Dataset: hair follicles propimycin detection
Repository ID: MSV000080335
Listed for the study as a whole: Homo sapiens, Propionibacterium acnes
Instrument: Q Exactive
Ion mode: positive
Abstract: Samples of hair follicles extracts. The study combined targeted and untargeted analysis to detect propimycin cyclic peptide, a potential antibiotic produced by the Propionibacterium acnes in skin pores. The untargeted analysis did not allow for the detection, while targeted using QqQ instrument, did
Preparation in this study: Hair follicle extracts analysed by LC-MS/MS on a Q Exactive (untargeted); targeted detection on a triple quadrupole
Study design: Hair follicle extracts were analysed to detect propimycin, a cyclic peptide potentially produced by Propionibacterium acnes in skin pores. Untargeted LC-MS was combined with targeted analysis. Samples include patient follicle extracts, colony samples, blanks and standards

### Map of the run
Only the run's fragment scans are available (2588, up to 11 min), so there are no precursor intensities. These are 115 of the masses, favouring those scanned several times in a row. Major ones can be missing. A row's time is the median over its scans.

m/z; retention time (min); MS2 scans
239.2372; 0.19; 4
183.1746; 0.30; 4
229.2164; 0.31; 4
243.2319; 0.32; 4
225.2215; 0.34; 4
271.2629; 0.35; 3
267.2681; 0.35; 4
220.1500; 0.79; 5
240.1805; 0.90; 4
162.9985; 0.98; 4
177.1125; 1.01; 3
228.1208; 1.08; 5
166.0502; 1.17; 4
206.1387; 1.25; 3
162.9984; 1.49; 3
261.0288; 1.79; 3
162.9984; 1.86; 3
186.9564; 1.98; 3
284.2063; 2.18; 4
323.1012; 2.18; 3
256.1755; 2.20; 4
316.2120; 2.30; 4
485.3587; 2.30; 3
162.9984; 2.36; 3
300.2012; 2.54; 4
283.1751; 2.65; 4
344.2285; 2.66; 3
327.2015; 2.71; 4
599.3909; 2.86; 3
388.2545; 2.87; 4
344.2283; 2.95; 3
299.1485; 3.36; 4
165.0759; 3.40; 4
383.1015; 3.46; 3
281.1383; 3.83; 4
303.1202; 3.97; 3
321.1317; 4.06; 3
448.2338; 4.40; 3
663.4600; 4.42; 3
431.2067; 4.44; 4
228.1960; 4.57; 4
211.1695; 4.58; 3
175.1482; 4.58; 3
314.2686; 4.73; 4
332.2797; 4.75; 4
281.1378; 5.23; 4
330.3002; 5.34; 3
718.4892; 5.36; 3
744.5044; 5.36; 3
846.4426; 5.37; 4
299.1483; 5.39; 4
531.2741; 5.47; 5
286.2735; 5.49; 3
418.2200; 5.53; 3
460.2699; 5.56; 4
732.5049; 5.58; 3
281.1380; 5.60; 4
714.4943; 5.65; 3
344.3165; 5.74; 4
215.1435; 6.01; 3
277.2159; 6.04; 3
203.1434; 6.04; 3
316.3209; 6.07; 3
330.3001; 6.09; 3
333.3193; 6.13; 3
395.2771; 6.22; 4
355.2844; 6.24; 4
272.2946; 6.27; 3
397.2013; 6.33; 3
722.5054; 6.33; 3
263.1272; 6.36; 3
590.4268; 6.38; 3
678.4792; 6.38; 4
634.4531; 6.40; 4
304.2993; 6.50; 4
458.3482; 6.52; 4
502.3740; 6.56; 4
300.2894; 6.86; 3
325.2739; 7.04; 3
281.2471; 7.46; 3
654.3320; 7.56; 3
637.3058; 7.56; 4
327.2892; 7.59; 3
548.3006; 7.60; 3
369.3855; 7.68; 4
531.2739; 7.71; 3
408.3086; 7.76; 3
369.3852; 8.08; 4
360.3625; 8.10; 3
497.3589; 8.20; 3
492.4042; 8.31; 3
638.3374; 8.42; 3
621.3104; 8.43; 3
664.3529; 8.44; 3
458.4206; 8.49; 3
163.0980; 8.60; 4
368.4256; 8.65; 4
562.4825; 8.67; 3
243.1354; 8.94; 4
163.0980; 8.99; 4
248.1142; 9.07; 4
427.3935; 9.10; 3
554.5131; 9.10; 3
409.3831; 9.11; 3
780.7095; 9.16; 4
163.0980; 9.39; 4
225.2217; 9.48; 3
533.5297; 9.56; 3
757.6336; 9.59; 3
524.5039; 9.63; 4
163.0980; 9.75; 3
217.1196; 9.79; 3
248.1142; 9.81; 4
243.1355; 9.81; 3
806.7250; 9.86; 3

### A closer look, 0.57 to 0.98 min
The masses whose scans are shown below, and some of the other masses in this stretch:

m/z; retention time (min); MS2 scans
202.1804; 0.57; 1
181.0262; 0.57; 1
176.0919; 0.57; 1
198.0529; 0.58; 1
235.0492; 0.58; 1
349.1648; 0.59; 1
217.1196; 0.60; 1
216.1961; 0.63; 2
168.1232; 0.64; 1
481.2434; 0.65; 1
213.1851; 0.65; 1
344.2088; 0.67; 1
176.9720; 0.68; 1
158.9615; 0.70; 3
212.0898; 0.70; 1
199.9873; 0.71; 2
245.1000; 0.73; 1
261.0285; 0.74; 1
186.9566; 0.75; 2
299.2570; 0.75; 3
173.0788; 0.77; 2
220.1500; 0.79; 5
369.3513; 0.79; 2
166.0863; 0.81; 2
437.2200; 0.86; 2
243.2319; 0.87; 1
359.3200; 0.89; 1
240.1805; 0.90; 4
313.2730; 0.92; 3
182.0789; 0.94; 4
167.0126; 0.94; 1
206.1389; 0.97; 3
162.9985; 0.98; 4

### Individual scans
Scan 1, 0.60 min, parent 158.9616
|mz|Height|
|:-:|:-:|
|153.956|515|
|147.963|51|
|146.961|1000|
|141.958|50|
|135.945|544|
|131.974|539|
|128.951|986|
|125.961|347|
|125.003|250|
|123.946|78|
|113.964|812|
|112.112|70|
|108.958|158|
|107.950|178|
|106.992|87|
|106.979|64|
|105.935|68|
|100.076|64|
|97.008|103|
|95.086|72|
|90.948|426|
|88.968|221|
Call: Likely salt cluster ion. Confidence 0.80.

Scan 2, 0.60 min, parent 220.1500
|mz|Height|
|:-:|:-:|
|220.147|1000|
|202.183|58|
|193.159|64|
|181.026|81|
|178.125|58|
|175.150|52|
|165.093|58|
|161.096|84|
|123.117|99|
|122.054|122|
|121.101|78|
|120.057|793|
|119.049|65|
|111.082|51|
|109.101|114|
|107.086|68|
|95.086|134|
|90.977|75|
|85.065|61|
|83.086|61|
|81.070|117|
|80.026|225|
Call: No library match. No formula scored well.

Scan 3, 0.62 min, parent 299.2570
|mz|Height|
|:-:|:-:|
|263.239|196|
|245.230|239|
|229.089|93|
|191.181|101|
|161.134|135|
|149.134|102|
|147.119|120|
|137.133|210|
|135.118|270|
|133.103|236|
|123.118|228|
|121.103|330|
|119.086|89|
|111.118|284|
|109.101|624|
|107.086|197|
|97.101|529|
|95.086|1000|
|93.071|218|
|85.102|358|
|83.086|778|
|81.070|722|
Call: Composition C18H35O3+; not identified further. This scan alone may not settle the call. Confidence 0.90.
Peak assignments:
137.133 = C10H17+ (C8H18O3 lost)
119.086 = C9H11+
109.101 = C8H13+ (C10H22O3 lost)
107.086 = C8H11+
97.101 = C7H13+
95.086 = C7H11+
93.071 = C7H9+
85.102 = C6H13+
83.086 = C6H11+
81.070 = C6H9+

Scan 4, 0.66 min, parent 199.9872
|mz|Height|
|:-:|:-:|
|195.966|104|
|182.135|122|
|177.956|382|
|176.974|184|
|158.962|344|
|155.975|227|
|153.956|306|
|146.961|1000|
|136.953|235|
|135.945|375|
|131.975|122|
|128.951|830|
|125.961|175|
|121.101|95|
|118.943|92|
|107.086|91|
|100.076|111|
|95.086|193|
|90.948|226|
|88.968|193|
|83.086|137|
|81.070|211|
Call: Likely inorganic or metal-containing ion. Confidence 0.80.

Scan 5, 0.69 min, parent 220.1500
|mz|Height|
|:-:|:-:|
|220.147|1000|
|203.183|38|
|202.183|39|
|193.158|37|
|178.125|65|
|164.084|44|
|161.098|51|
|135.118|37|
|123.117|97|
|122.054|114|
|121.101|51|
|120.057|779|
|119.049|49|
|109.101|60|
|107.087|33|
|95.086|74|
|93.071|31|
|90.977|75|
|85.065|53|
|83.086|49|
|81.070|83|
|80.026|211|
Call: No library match. No formula scored well.

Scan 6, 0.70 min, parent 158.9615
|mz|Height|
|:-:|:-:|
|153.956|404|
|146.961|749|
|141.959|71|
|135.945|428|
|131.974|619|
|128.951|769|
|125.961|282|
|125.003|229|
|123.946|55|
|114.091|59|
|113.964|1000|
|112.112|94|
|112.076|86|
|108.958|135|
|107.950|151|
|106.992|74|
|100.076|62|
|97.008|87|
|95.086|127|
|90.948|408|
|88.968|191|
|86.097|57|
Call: Likely salt cluster ion. Confidence 0.80.

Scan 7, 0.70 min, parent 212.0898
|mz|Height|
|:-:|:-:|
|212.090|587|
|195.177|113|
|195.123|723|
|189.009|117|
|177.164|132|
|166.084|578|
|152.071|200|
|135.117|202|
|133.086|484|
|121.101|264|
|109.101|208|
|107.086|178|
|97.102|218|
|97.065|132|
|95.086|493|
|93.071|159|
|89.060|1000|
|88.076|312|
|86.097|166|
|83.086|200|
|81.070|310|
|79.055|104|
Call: Likely formula C8H15NO4 ([M+Na]+, ion C8H15NNaO4+). This ion alone may not settle the call. Confidence 0.74.
Peak assignments:
212.090 = precursor
166.084 = C7H13NNaO2+ (CH2O2 lost)
152.071 = C8H10NO2+
133.086 = C6H13O3+ (C2H2NNaO lost)
109.101 = C8H13+ (H2NNaO4 lost)
107.086 = C8H11+
97.065 = C6H9O+ (C2H6NNaO3 lost)
95.086 = C7H11+ (CH4NNaO4 lost)
93.071 = C7H9+
89.060 = C4H9O2+ (C4H6NNaO2 lost)
88.076 = C4H10NO+ (C4H5NaO3 lost)
86.097 = C5H12N+ (C3H3NaO4 lost)
83.086 = C6H11+ (C2H4NNaO4 lost)
81.070 = C6H9+ (C2H6NNaO4 lost)
79.055 = C6H7+

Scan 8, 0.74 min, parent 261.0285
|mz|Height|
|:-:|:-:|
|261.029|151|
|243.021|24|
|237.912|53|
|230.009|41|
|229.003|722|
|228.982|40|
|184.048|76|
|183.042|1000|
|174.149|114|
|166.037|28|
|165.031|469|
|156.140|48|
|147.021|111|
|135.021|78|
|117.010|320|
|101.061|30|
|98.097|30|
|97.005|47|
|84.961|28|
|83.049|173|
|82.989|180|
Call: Probably not a sample metabolite as such: calcium adduct ion, CaC8H13O7+. Confidence 0.67.

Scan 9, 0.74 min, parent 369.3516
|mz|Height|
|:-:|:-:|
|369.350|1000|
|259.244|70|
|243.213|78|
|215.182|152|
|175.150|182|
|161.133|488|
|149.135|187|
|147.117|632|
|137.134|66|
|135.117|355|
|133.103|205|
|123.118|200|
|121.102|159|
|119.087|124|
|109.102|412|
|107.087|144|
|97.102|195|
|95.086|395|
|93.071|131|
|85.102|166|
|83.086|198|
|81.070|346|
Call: Composition C27H45+; not identified further. Confidence 0.98. Class: Steroids and steroid derivatives. This scan alone may not settle the call.
Ranked candidates:
Cholestan-3-One, CC(C)CCCC(C)C1CCC2C3CCC4CC(=O)CCC4(C)C3CCC12C as [M+H-H2O]+, p=0.16
5-beta-cholestan-3-beta,6-beta-diol, CC(C)CCCC(C)C1CCC2C3CC(O)C4CC(O)CCC4(C)C3CCC12C as [M+H-2H2O]+, p=0.06
5beta-cholestane-3alpha,7alpha-diol, CC(C)CCCC(C)C1CCC2C3C(O)CC4CC(O)CCC4(C)C3CCC12C as [M+H-2H2O]+, p=0.06
5alpha-Hydroxycholesterol, CC(C)CCCC(C)C1CCC2C3CCC4(O)CC(O)CCC4(C)C3CCC12C as [M+H-2H2O]+, p=0.05
CC(C)CCCC(C)C1CCC2C3CCC4CC(O)CC(O)C4(C)C3CCC12C as [M+H-2H2O]+, p=0.05
something else, p=0.62
Peak assignments:
369.350 = precursor
161.133 = C12H17+
147.117 = C11H15+
97.102 = C7H13+
95.086 = C7H11+
93.071 = C7H9+
85.102 = C6H13+
83.086 = C6H11+
81.070 = C6H9+

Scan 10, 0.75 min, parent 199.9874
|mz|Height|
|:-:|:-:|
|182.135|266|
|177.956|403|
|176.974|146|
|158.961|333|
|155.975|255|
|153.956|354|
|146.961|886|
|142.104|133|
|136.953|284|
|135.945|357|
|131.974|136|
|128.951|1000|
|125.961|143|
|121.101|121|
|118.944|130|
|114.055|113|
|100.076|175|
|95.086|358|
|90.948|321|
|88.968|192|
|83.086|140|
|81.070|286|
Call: Likely inorganic or metal-containing ion. This scan alone may not settle the call. Confidence 0.78.

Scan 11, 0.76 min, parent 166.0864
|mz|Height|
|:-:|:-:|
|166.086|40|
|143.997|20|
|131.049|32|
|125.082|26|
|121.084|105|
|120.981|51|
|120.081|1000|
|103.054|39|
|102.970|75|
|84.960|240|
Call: [M+H]+ of C9H11NO2, probably Phenylalanine, NC(Cc1ccccc1)C(=O)O. Confidence 0.83.
Ranked candidates for C9H11NO2 [M+H]+:
Phenylalanine, NC(Cc1ccccc1)C(=O)O, p=0.83
something else, p=0.17
Peak assignments:
166.086 = precursor
120.081 = C8H10N+ phenylalanine immonium

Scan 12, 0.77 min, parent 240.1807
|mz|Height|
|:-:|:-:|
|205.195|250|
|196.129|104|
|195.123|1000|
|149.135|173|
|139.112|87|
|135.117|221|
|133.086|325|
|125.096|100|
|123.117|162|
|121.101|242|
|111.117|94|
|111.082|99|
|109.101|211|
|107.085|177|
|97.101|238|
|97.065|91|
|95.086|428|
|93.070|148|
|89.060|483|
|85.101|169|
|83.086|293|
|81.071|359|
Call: Best ion formula, uncertain: C10H26NO5+. This spectrum alone may not be enough to confirm it. Confidence 0.74.
Peak assignments:
195.123 = C8H19O5+ (C2H7N lost)
139.112 = C9H15O+
125.096 = C8H13O+
111.117 = C8H15+
109.101 = C8H13+
107.085 = C8H11+
97.101 = C7H13+
97.065 = C6H9O+
95.086 = C7H11+
93.070 = C7H9+
89.060 = C4H9O2+
85.101 = C6H13+
83.086 = C6H11+
81.071 = C6H9+

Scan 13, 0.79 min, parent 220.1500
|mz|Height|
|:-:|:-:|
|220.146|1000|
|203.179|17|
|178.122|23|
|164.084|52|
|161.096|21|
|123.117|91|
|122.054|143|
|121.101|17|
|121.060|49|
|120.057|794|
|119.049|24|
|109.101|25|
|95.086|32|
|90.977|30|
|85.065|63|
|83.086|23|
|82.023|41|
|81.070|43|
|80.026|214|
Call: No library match. No formula scored well.

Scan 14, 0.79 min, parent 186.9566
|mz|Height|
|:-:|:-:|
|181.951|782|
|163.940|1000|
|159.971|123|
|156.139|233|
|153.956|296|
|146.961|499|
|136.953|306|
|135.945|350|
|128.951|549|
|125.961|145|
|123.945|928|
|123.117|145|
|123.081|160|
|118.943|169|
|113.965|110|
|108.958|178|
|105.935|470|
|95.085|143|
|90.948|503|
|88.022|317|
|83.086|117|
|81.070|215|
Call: Likely inorganic or metal-containing ion. Confidence 0.80.

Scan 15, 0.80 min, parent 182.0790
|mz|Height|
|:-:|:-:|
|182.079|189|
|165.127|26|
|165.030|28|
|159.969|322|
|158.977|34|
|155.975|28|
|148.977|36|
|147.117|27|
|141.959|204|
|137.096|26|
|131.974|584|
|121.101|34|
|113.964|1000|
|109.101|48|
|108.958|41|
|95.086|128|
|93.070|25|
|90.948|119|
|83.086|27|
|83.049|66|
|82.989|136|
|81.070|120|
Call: Best ion formula, uncertain: C7H13NNaO3+. This ion alone may not settle the call. Much of the strong signal is not assigned to this ion.

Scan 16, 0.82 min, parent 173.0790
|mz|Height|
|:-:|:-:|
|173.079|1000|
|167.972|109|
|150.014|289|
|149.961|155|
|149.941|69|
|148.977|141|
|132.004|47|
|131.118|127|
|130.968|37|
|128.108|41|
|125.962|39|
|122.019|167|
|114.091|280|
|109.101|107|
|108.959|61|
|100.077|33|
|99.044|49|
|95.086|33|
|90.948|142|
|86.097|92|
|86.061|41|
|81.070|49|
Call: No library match. No formula scored well. By mass alone: 99.044 C5H7O2+.

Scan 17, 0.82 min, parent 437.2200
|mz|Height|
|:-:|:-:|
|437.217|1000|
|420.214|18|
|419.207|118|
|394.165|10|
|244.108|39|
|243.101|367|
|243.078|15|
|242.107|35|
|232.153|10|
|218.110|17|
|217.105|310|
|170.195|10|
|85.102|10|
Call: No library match. Candidate ion formulas, none certain: C24H29N4O4+ 0.08.

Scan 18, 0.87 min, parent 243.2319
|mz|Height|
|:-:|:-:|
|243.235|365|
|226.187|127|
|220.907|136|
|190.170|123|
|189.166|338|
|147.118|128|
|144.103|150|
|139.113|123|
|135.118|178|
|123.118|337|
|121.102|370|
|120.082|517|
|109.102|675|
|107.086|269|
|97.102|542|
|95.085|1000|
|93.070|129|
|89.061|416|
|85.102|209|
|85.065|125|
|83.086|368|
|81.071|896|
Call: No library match. No formula scored well. By mass alone: 97.102 C7H13+, 85.102 C6H13+, 85.065 C5H9O+, 83.086 C6H11+.

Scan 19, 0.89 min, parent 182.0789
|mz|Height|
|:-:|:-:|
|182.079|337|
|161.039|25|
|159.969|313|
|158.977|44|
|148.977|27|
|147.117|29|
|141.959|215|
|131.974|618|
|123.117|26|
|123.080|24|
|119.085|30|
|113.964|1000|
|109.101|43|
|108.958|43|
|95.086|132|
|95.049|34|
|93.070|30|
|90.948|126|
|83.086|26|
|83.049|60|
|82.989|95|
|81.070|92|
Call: Best ion formula, uncertain: C7H13NNaO3+. This ion alone may not settle the call. Much of the strong signal is not assigned to this ion.

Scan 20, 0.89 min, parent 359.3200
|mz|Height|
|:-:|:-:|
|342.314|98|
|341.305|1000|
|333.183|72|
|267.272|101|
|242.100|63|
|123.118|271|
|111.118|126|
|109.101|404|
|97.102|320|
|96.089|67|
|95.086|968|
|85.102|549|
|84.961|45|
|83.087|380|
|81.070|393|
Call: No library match. No formula scored well. By mass alone: 109.101 C8H13+, 95.086 C7H11+, 81.070 C6H9+.

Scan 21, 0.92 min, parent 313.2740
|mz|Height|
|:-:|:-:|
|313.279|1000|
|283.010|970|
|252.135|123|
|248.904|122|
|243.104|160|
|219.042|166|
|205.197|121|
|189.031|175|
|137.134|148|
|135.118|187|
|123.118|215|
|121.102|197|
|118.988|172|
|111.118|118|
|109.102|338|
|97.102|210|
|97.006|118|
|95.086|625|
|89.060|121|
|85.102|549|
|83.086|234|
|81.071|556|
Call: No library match. No formula scored well. By mass alone: 109.102 C8H13+, 89.060 C4H9O2+, 85.102 C6H13+, 83.086 C6H11+, 81.071 C6H9+.

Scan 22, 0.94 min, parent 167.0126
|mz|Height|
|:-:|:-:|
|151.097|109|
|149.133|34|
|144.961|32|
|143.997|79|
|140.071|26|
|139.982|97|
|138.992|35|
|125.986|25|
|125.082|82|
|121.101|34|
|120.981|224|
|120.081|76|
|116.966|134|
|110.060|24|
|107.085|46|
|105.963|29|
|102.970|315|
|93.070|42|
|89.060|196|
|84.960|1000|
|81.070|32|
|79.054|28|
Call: Likely inorganic or metal-containing ion. Confidence 0.80.

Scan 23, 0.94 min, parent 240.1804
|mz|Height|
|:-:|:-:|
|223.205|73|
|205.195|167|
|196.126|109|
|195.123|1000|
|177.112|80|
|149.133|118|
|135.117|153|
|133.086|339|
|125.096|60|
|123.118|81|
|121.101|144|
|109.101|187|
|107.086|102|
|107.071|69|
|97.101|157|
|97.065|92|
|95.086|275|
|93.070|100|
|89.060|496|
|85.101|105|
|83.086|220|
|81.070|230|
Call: Best ion formula, uncertain: C10H26NO5+. This spectrum alone may not be enough to confirm it. Confidence 0.74.
Peak assignments:
195.123 = C8H19O5+ (C2H7N lost)
177.112 = C8H17O4+
125.096 = C8H13O+
109.101 = C8H13+
107.086 = C8H11+
97.101 = C7H13+
97.065 = C6H9O+
95.086 = C7H11+
93.070 = C7H9+
89.060 = C4H9O2+
85.101 = C6H13+
83.086 = C6H11+
81.070 = C6H9+

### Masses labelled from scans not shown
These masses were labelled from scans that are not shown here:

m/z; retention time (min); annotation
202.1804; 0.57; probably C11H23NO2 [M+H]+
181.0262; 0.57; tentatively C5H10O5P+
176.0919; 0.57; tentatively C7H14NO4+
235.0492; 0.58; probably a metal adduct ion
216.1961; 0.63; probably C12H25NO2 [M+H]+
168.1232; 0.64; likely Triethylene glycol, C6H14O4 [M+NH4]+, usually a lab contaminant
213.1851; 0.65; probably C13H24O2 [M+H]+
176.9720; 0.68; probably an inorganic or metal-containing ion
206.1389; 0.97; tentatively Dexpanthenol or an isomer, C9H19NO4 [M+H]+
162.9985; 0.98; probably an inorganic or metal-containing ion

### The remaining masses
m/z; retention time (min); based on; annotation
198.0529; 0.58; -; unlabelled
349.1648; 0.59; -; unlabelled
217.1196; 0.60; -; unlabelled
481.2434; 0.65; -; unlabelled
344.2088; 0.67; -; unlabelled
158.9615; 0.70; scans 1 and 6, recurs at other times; probably a salt cluster ion (perhaps background, or a peak's tail)
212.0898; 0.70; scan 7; probably C8H15NO4 [M+Na]+
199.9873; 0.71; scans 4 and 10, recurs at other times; probably an inorganic or metal-containing ion (perhaps background, or a peak's tail)
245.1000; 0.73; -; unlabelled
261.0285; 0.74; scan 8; probably a calcium adduct ion
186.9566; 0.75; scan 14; probably an inorganic or metal-containing ion
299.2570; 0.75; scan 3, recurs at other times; probably C18H35O3+ (perhaps background, or a peak's tail)
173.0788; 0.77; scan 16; unlabelled
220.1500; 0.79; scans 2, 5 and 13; unlabelled
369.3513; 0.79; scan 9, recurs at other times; probably C27H45+ (perhaps background, or a peak's tail)
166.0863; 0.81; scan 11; likely Phenylalanine, C9H11NO2 [M+H]+
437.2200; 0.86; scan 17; unlabelled
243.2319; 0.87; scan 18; unlabelled
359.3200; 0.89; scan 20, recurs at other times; unlabelled (perhaps background, or a peak's tail)
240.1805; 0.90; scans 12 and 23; tentatively C10H26NO5+
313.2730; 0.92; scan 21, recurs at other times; unlabelled (perhaps background, or a peak's tail)
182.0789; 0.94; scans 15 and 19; tentatively C7H13NNaO3+ (the spectrum may be mixed)
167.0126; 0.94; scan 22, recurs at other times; probably an inorganic or metal-containing ion (perhaps background, or a peak's tail)